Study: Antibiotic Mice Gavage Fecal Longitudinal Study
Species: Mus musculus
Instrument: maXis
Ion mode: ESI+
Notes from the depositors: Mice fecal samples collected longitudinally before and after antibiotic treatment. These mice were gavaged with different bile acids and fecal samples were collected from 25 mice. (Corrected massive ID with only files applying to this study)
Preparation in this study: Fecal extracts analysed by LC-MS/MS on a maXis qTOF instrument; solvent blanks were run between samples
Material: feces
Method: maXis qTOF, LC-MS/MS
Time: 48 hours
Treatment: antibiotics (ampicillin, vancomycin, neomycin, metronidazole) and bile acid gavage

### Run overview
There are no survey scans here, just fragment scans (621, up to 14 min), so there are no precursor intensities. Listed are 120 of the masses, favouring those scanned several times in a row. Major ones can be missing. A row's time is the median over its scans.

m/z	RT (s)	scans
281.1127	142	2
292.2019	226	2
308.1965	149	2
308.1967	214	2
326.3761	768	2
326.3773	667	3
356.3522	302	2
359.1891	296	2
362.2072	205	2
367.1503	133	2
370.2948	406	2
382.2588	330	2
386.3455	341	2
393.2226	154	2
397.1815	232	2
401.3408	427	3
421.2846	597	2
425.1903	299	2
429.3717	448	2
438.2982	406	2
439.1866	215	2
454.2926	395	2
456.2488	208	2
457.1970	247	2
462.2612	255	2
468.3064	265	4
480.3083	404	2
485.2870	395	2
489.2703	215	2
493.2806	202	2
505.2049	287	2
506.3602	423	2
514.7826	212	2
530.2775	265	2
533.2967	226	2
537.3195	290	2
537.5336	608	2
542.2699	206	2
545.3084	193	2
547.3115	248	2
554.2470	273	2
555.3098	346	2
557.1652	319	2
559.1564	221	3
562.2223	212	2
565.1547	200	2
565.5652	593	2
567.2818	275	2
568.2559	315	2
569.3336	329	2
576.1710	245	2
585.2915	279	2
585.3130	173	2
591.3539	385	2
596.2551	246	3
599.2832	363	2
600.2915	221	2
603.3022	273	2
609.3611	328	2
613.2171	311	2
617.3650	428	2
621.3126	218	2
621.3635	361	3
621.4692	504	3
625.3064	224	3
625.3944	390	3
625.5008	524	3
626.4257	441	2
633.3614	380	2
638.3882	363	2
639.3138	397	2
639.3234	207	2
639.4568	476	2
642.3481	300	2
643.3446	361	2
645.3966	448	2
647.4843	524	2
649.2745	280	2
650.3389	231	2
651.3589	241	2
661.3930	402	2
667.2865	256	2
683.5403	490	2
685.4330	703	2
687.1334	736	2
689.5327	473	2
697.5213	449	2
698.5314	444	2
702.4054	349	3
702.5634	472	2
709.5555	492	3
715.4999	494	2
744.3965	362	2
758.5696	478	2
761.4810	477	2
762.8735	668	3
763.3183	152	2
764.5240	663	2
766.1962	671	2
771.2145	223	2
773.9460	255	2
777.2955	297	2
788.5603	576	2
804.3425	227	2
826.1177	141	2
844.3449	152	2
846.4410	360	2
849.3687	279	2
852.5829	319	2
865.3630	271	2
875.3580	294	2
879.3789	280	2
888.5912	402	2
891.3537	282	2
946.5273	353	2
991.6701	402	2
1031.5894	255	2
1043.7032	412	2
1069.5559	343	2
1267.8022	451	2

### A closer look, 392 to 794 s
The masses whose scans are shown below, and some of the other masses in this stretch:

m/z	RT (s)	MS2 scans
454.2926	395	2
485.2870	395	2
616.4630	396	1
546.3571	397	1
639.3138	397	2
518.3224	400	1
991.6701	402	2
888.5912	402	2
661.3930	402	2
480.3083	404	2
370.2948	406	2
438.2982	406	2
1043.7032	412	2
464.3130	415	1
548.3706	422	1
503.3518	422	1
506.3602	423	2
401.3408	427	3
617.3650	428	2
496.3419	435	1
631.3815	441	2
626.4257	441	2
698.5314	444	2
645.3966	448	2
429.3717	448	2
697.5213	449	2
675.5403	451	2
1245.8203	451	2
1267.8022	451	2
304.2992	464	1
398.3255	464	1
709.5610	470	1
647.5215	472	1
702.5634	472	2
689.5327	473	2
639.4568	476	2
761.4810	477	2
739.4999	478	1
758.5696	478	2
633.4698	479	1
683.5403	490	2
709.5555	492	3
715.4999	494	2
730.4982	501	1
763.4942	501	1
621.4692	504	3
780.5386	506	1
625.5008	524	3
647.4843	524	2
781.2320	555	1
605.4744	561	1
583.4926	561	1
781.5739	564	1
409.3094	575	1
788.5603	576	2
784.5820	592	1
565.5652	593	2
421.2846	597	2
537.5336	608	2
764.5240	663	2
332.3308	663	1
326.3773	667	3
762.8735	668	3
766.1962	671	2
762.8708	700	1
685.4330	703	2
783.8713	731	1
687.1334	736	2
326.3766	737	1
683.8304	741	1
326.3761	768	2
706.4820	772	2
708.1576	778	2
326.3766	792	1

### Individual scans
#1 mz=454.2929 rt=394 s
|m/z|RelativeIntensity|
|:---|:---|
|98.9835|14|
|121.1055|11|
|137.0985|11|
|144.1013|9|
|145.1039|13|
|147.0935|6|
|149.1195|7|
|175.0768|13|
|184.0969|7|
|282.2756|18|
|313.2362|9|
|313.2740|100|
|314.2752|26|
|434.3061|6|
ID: The ion is C21H45NO7P+. Likely class: Glycerophospholipids.
Peak formulas, by exact mass:
- m/z 313.2740 C19H37O3+
- m/z 313.2362 C18H33O4+
- m/z 184.0969 C9H14NO3+
- m/z 144.1013 C7H14NO2+
- m/z 98.9835 H4O4P+

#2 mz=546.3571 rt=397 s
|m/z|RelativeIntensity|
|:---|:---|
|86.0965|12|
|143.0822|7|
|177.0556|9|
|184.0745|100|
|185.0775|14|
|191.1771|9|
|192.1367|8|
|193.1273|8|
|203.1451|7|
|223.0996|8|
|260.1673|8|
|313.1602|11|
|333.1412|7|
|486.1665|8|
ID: Tentative composition C28H53NO7P+.

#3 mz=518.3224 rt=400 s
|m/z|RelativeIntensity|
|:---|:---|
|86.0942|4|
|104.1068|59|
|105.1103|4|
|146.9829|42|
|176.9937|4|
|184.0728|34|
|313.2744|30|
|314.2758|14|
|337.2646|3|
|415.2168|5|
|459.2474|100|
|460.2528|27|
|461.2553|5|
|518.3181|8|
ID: Lipid LPC 16:0 (C24H50NO7P, [M+Na]+); chains and positions are not fixed.
Peak formulas, by exact mass:
- m/z 518.3181 precursor
- m/z 459.2474 C21H41NaO7P+ (loss of C3H9N)
- m/z 313.2744 C19H37O3+
- m/z 104.1068 C5H14NO+

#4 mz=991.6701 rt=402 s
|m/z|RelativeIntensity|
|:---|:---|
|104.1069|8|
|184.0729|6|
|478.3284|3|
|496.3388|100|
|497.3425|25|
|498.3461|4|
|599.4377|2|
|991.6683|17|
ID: Elutes with scan 3, and the two masses fit one molecule, C24H50NO7P, as [M+Na]+ there and [2M+H]+ here. That would make the ion C48H101N2O14P2+.
Peak formulas, by exact mass:
- m/z 991.6683 precursor
- m/z 496.3388 C24H51NO7P+
- m/z 184.0729 C5H15NO4P+
- m/z 104.1069 C5H14NO+

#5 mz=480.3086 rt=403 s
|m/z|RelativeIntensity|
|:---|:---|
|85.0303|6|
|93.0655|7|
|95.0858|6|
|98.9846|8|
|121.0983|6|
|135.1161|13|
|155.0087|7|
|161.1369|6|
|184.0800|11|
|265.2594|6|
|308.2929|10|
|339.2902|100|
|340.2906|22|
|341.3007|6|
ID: Level 3: LPE 18:1 | C23H46NO7P | [M+H]+.
Peak formulas, by exact mass:
- m/z 339.2902 C21H39O3+
- m/z 135.1161 C10H15+
- m/z 98.9846 H4O4P+
- m/z 95.0858 C7H11+

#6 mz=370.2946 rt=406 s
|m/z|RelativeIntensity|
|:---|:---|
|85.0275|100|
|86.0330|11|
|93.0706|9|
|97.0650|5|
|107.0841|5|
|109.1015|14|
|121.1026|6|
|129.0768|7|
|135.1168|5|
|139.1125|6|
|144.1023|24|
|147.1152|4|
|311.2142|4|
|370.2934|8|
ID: The ion is C21H40NO4+.
Peak formulas, by exact mass:
- m/z 370.2934 precursor
- m/z 144.1023 C7H14NO2+
- m/z 139.1125 C9H15O+
- m/z 135.1168 C10H15+
- m/z 109.1015 C8H13+
- m/z 97.0650 C6H9O+
- m/z 93.0706 C7H9+
- m/z 85.0275 C4H5O2+

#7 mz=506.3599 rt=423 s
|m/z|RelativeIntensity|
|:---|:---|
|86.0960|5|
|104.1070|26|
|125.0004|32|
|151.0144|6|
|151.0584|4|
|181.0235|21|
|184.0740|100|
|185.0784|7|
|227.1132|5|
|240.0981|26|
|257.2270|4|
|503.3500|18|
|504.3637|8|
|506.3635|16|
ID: Likely formula C26H52NO6P ([M+H]+, ion C26H53NO6P+). Likely class: Glycerophospholipids.
Peak formulas, by exact mass:
- m/z 506.3635 precursor
- m/z 184.0740 C5H15NO4P+
- m/z 125.0004 C2H6O4P+
- m/z 104.1070 C5H14NO+
- m/z 86.0960 C5H12N+

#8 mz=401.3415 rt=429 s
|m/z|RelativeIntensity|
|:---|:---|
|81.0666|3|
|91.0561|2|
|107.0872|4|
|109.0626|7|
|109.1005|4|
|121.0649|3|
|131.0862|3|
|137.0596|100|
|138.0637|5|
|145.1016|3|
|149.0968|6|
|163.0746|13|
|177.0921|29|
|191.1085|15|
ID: The ion is C27H45O2+. Likely class: Prenol lipids.
Peak formulas, by exact mass:
- m/z 177.0921 C11H13O2+
- m/z 163.0746 C10H11O2+
- m/z 149.0968 C10H13O+
- m/z 137.0596 C8H9O2+
- m/z 109.1005 C8H13+

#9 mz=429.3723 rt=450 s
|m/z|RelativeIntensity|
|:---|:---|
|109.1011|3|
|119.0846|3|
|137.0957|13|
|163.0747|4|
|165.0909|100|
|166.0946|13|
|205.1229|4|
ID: The ion is C29H49O2+. Likely class: Prenol lipids.
Peak formulas, by exact mass:
- m/z 165.0909 C10H13O2+
- m/z 163.0747 C10H11O2+
- m/z 137.0957 C9H13O+

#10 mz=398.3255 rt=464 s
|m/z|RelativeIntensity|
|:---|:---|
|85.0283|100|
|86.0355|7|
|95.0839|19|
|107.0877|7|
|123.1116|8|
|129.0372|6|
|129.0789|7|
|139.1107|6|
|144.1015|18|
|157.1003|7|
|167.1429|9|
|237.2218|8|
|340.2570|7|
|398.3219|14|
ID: The ion is C23H44NO4+. Likely class: Fatty Acyls.
Peak formulas, by exact mass:
- m/z 398.3219 precursor
- m/z 237.2218 C16H29O+
- m/z 167.1429 C11H19O+
- m/z 157.1003 C12H13+
- m/z 144.1015 C7H14NO2+
- m/z 85.0283 C4H5O2+

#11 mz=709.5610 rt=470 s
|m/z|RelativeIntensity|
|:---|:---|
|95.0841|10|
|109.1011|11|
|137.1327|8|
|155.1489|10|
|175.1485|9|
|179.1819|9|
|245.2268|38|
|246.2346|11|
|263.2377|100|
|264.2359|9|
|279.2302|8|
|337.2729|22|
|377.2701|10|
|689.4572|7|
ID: The ion is C42H77O8+.
Peak formulas, by exact mass:
- m/z 377.2701 C23H37O4+
- m/z 337.2729 C21H37O3+
- m/z 263.2377 C18H31O+
- m/z 246.2346 C18H30+•
- m/z 245.2268 C18H29+
- m/z 175.1485 C13H19+
- m/z 137.1327 C10H17+
- m/z 109.1011 C8H13+

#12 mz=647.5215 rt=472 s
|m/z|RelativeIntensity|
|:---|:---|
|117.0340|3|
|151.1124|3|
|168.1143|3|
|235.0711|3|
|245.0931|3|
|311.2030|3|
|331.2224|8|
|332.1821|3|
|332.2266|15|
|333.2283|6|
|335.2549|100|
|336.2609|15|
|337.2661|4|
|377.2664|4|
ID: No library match. Ranked ion formulas (unconfirmed): C35H71N2O8+, score 0.12.

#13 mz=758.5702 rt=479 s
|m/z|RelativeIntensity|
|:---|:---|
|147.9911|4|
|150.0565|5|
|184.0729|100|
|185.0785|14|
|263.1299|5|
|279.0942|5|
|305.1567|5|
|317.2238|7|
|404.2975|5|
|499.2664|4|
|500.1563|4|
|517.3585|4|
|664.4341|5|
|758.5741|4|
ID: phosphatidylcholine; PC 34:2; C42H80NO8P; [M+H]+. Only the total of carbons and double bonds is known.
Peak formulas, by exact mass:
- m/z 758.5741 precursor
- m/z 317.2238 C17H34O3P+
- m/z 184.0729 C5H15NO4P+

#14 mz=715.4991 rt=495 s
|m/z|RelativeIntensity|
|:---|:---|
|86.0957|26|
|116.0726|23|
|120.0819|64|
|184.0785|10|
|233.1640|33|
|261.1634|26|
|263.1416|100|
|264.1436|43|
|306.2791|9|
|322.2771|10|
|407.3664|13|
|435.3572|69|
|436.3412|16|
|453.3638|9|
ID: Likely formula C40H66N4O7 ([M+H]+, ion C40H67N4O7+). Likely class: Polypeptides.
Peak formulas, by exact mass:
- m/z 453.3638 C21H49N4O6+
- m/z 436.3412 C26H46NO4+
- m/z 435.3572 C26H47N2O3+
- m/z 407.3664 C30H47+
- m/z 306.2791 C20H36NO+
- m/z 261.1634 C20H21+
- m/z 233.1640 C14H21N2O+
- m/z 86.0957 C5H12N+

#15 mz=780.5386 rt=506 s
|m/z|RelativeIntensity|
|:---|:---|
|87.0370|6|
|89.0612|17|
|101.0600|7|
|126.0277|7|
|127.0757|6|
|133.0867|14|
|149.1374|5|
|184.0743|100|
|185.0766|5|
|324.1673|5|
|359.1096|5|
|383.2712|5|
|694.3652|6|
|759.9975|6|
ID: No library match. No formula scored well. Small ions: 133.0867 C6H13O3+, 127.0757 C7H11O2+, 101.0600 C5H9O2+.

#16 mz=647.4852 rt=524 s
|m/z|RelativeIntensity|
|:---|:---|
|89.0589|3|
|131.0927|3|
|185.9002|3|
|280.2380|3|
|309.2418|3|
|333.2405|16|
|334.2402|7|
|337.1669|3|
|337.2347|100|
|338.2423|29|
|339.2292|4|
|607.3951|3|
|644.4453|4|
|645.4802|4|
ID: Likely formula C37H68O7 ([M+Na]+, ion C37H68NaO7+). Another ion of the same compound would help confirm this.
Peak formulas, by exact mass:
- m/z 337.2347 C18H34NaO4+
- m/z 333.2405 C19H34NaO3+

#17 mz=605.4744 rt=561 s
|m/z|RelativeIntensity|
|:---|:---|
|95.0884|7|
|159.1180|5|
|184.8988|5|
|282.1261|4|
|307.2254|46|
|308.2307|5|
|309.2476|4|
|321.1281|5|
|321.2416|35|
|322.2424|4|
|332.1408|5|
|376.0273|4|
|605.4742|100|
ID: Tentative composition C35H66NaO6+. A better scan would help confirm this.

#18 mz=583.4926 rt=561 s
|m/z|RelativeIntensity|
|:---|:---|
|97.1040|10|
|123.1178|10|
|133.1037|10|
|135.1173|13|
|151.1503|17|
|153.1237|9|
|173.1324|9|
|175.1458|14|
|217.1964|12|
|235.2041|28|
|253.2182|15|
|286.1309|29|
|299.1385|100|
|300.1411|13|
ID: Tentative composition C35H67O6+. Another ion of the same compound would help confirm this. Much of the strong signal is not assigned to this ion.

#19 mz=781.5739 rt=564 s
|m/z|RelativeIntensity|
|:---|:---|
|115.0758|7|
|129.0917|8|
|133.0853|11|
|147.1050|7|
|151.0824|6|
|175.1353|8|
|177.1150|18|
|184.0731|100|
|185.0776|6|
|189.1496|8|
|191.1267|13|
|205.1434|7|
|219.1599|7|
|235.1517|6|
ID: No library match. No formula scored well. Small ions: 129.0917 C7H13O2+, 115.0758 C6H11O2+.

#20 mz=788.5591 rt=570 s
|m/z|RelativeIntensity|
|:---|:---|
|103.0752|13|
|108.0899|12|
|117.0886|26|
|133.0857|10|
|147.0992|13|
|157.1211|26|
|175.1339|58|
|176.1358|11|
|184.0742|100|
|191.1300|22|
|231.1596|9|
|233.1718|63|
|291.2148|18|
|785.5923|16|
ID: ether phosphatidylcholine; PC O-38:8; C46H78NO7P; [M+H]+.
Peak formulas, by exact mass:
- m/z 231.1596 C12H23O4+
- m/z 191.1300 C12H17NO+•
- m/z 184.0742 C5H15NO4P+
- m/z 175.1339 C9H19O3+
- m/z 103.0752 C5H11O2+

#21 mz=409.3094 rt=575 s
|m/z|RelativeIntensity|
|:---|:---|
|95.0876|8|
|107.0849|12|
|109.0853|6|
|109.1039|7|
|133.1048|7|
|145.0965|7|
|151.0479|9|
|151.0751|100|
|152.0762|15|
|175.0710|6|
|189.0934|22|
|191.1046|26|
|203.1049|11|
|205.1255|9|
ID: Tentative composition C28H41O2+. Likely class: Prenol lipids.
Candidates, with the chance of each:
- 0.22 CC(C)=CCCC(C)=CCCC(C)=CCCC1(C)C=Cc2cc(O)c(C)c(C)c2O1 as [M+H]+
- 0.03 13'-Hydroxy-gamma-tocotrienol, CC(=CCCC(C)=CCCC(C)=CCCC1(C)CCc2cc(O)c(C)c(C)c2O1)CO as [M+H-H2O]+
- 0.75 something else
Peak formulas, by exact mass:
- m/z 151.0751 C9H11O2+
- m/z 107.0849 C8H11+

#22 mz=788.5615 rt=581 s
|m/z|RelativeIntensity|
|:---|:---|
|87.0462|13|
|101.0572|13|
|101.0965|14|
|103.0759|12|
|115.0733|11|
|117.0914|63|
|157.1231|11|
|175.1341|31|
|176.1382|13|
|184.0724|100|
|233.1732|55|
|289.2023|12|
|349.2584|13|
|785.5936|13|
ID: Lipid: PC O-38:8 (C46H78NO7P, [M+H]+).
Peak formulas, by exact mass:
- m/z 184.0724 C5H15NO4P+
- m/z 157.1231 C9H17O2+
- m/z 117.0914 C6H13O2+
- m/z 103.0759 C5H11O2+
- m/z 101.0965 C6H13O+

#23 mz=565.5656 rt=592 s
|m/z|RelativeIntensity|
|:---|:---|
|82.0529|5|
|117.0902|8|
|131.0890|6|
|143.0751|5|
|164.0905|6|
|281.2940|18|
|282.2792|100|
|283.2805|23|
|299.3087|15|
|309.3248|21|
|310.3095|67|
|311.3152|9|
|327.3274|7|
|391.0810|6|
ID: Likely N-[2-(hexadecanoylamino)ethyl]octadecanamide, CCCCCCCCCCCCCCCCCC(=O)NCCNC(=O)CCCCCCCCCCCCCCC or a close isomer (C36H72N2O2, [M+H]+).
Peak formulas, by exact mass:
- m/z 327.3274 C21H43O2+
- m/z 310.3095 C20H40NO+
- m/z 309.3248 C20H41N2+
- m/z 282.2792 C18H36NO+
- m/z 281.2940 C18H37N2+
- m/z 117.0902 C6H13O2+

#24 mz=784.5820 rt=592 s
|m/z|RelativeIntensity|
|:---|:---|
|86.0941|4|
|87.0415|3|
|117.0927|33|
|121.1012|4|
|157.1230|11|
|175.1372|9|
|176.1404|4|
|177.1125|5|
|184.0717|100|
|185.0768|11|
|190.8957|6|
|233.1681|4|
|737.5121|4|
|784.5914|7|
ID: Tentative composition C44H83NO8P+.

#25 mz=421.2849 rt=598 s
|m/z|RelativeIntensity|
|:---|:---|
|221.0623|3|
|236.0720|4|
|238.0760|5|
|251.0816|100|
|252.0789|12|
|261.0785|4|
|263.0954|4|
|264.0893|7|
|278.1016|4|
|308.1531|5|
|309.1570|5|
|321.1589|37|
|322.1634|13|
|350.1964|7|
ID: Likely formula C27H36N2O2 ([M+H]+, ion C27H37N2O2+). Likely class: Anthracenes.
Candidates for C27H36N2O2 [M+H]+, with the chance of each:
- 0.10 1-(2-ethylhexylamino)-4-(pentylamino)anthracene-9,10-dione, CCCCCNc1ccc(NCC(CC)CCCC)c2c1C(=O)c1ccccc1C2=O
- 0.09 CCCCCCCCNc1ccc(NCCCCC)c2c1C(=O)c1ccccc1C2=O (in silico)
- 0.09 CCCCC(CC)CNc1ccc(NCCC(C)C)c2c1C(=O)c1ccccc1C2=O
- 0.72 something else
Peak formulas, by exact mass:
- m/z 321.1589 C20H21N2O2+
- m/z 251.0816 C15H11N2O2+

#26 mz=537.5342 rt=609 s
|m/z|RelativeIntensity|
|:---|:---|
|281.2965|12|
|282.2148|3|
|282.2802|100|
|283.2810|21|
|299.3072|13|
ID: [M+H]+ of C34H68N2O2; a weak lead is N-[2-(hexadecanoylamino)ethyl]hexadecanamide, CCCCCCCCCCCCCCCC(=O)NCCNC(=O)CCCCCCCCCCCCCCC or something close to it. Likely class: Fatty Acyls.
Peak formulas, by exact mass:
- m/z 299.3072 C18H39N2O+
- m/z 282.2802 C18H36NO+
- m/z 281.2965 C18H37N2+

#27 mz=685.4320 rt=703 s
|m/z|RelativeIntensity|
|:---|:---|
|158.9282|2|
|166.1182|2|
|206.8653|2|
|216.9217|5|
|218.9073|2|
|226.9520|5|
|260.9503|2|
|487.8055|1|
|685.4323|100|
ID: Tentative composition C42H63NaO4P+. Another ion of the same compound would help confirm this.

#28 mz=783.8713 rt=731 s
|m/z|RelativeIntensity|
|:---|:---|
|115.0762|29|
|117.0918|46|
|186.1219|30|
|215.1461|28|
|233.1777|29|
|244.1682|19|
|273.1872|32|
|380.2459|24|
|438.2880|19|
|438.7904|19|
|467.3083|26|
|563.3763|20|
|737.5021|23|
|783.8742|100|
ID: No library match. No formula scored well. Small ions: 117.0918 C6H13O2+, 115.0762 C6H11O2+.

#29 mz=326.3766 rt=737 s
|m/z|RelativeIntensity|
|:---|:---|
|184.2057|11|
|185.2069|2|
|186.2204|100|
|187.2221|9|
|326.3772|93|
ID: Tentative composition C22H48N+. A better scan would help confirm this.

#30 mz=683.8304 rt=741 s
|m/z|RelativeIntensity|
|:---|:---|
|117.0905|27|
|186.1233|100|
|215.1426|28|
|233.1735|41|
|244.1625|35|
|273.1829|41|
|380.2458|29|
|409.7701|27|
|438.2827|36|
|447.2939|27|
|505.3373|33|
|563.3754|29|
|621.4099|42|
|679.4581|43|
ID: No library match. No formula scored well.

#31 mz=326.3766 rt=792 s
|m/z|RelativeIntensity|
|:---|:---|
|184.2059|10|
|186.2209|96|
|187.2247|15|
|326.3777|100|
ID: [M]+ of C22H48N: Didecyl-dimethylammonium, CCCCCCCCCC[N+](C)(C)CCCCCCCCCC, or an isomer much like it. Likely class: Organonitrogen compounds.
Peak formulas, by exact mass:
- m/z 326.3777 precursor
- m/z 186.2209 C12H28N+
- m/z 184.2059 C12H26N+

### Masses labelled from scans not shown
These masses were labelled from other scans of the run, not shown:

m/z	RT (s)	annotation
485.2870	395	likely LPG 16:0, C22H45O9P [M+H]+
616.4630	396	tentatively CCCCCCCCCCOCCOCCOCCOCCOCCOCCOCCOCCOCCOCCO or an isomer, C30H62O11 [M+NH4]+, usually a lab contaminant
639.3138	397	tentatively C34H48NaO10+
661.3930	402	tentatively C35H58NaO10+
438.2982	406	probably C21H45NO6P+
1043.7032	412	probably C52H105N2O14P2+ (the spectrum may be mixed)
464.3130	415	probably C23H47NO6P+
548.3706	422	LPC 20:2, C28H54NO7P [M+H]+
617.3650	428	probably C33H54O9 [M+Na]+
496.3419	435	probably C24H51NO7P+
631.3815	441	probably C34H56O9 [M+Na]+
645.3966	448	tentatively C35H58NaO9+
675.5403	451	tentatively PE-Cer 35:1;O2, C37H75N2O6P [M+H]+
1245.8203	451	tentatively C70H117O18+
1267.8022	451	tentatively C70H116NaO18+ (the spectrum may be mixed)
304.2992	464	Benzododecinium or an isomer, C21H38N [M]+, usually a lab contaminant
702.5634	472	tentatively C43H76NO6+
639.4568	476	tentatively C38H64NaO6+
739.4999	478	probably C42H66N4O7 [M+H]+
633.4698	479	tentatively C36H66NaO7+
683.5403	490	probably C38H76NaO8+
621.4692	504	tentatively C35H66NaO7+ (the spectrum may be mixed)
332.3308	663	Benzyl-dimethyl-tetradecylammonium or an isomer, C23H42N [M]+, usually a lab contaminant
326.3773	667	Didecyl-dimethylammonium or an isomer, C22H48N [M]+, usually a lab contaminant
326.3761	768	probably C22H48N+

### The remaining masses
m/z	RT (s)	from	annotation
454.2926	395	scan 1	C21H45NO7P+
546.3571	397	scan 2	tentatively C28H53NO7P+
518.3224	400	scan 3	LPC 16:0, C24H50NO7P [M+Na]+
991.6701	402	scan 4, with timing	probably [2M+H]+ of the molecule that gives 518.3224 (LPC 16:0)
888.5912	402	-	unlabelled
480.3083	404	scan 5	LPE 18:1, C23H46NO7P [M+H]+
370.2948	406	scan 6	C21H40NO4+
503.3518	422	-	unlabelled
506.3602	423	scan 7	probably C26H52NO6P [M+H]+
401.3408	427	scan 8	C27H45O2+
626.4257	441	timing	probably [M+NH4]+ of the molecule that gives 631.3815 (C34H56O9)
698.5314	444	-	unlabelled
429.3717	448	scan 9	C29H49O2+
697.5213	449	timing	probably [M+Na]+ of the molecule that gives 675.5403 (tentatively PE-Cer 35:1;O2)
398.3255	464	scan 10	C23H44NO4+
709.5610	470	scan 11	C42H77O8+
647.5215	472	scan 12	unlabelled
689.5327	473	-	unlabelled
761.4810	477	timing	probably [M+Na]+ of the molecule that gives 739.4999 (C42H66N4O7)
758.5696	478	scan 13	PC 34:2, C42H80NO8P [M+H]+
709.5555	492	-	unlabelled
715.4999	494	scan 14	probably C40H66N4O7 [M+H]+
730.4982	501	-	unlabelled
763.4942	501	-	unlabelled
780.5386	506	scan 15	unlabelled
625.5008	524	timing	probably [M+H]+ of the molecule that gives 647.4843 (C37H68O7)
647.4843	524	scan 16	probably C37H68O7 [M+Na]+
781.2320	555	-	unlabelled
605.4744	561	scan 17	tentatively C35H66NaO6+
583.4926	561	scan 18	tentatively C35H67O6+ (the spectrum may be mixed)
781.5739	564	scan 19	unlabelled
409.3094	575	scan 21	tentatively C28H41O2+
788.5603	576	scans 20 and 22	PC O-38:8, C46H78NO7P [M+H]+
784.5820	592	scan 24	tentatively C44H83NO8P+
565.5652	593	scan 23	likely N-[2-(hexadecanoylamino)ethyl]octadecanamide or an isomer, C36H72N2O2 [M+H]+, usually a lab contaminant
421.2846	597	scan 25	probably C27H36N2O2 [M+H]+
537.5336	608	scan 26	tentatively N-[2-(hexadecanoylamino)ethyl]hexadecanamide or an isomer, C34H68N2O2 [M+H]+, usually a lab contaminant
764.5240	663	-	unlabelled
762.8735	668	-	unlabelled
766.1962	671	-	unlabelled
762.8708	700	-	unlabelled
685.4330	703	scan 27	tentatively C42H63NaO4P+
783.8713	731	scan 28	unlabelled
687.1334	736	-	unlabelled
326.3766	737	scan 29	tentatively C22H48N+
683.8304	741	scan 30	unlabelled
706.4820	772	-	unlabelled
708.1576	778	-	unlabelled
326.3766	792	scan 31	Didecyl-dimethylammonium or an isomer, C22H48N [M]+, usually a lab contaminant

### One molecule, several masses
- At 400 s, 2 masses probably come from one molecule, LPC 16:0 (C24H50NO7P): 518.3224 [M+Na]+ and 991.6701 [2M+H]+.
- At 441 s, 2 masses probably come from one molecule, C34H56O9: 631.3815 [M+Na]+ and 626.4257 [M+NH4]+.
- At 451 s, 2 masses probably come from one molecule, tentatively PE-Cer 35:1;O2 (C37H75N2O6P): 675.5403 [M+H]+ and 697.5213 [M+Na]+.
- At 478 s, 2 masses probably come from one molecule, C42H66N4O7: 739.4999 [M+H]+ and 761.4810 [M+Na]+.
- At 524 s, 2 masses probably come from one molecule, C37H68O7: 647.4843 [M+Na]+ and 625.5008 [M+H]+.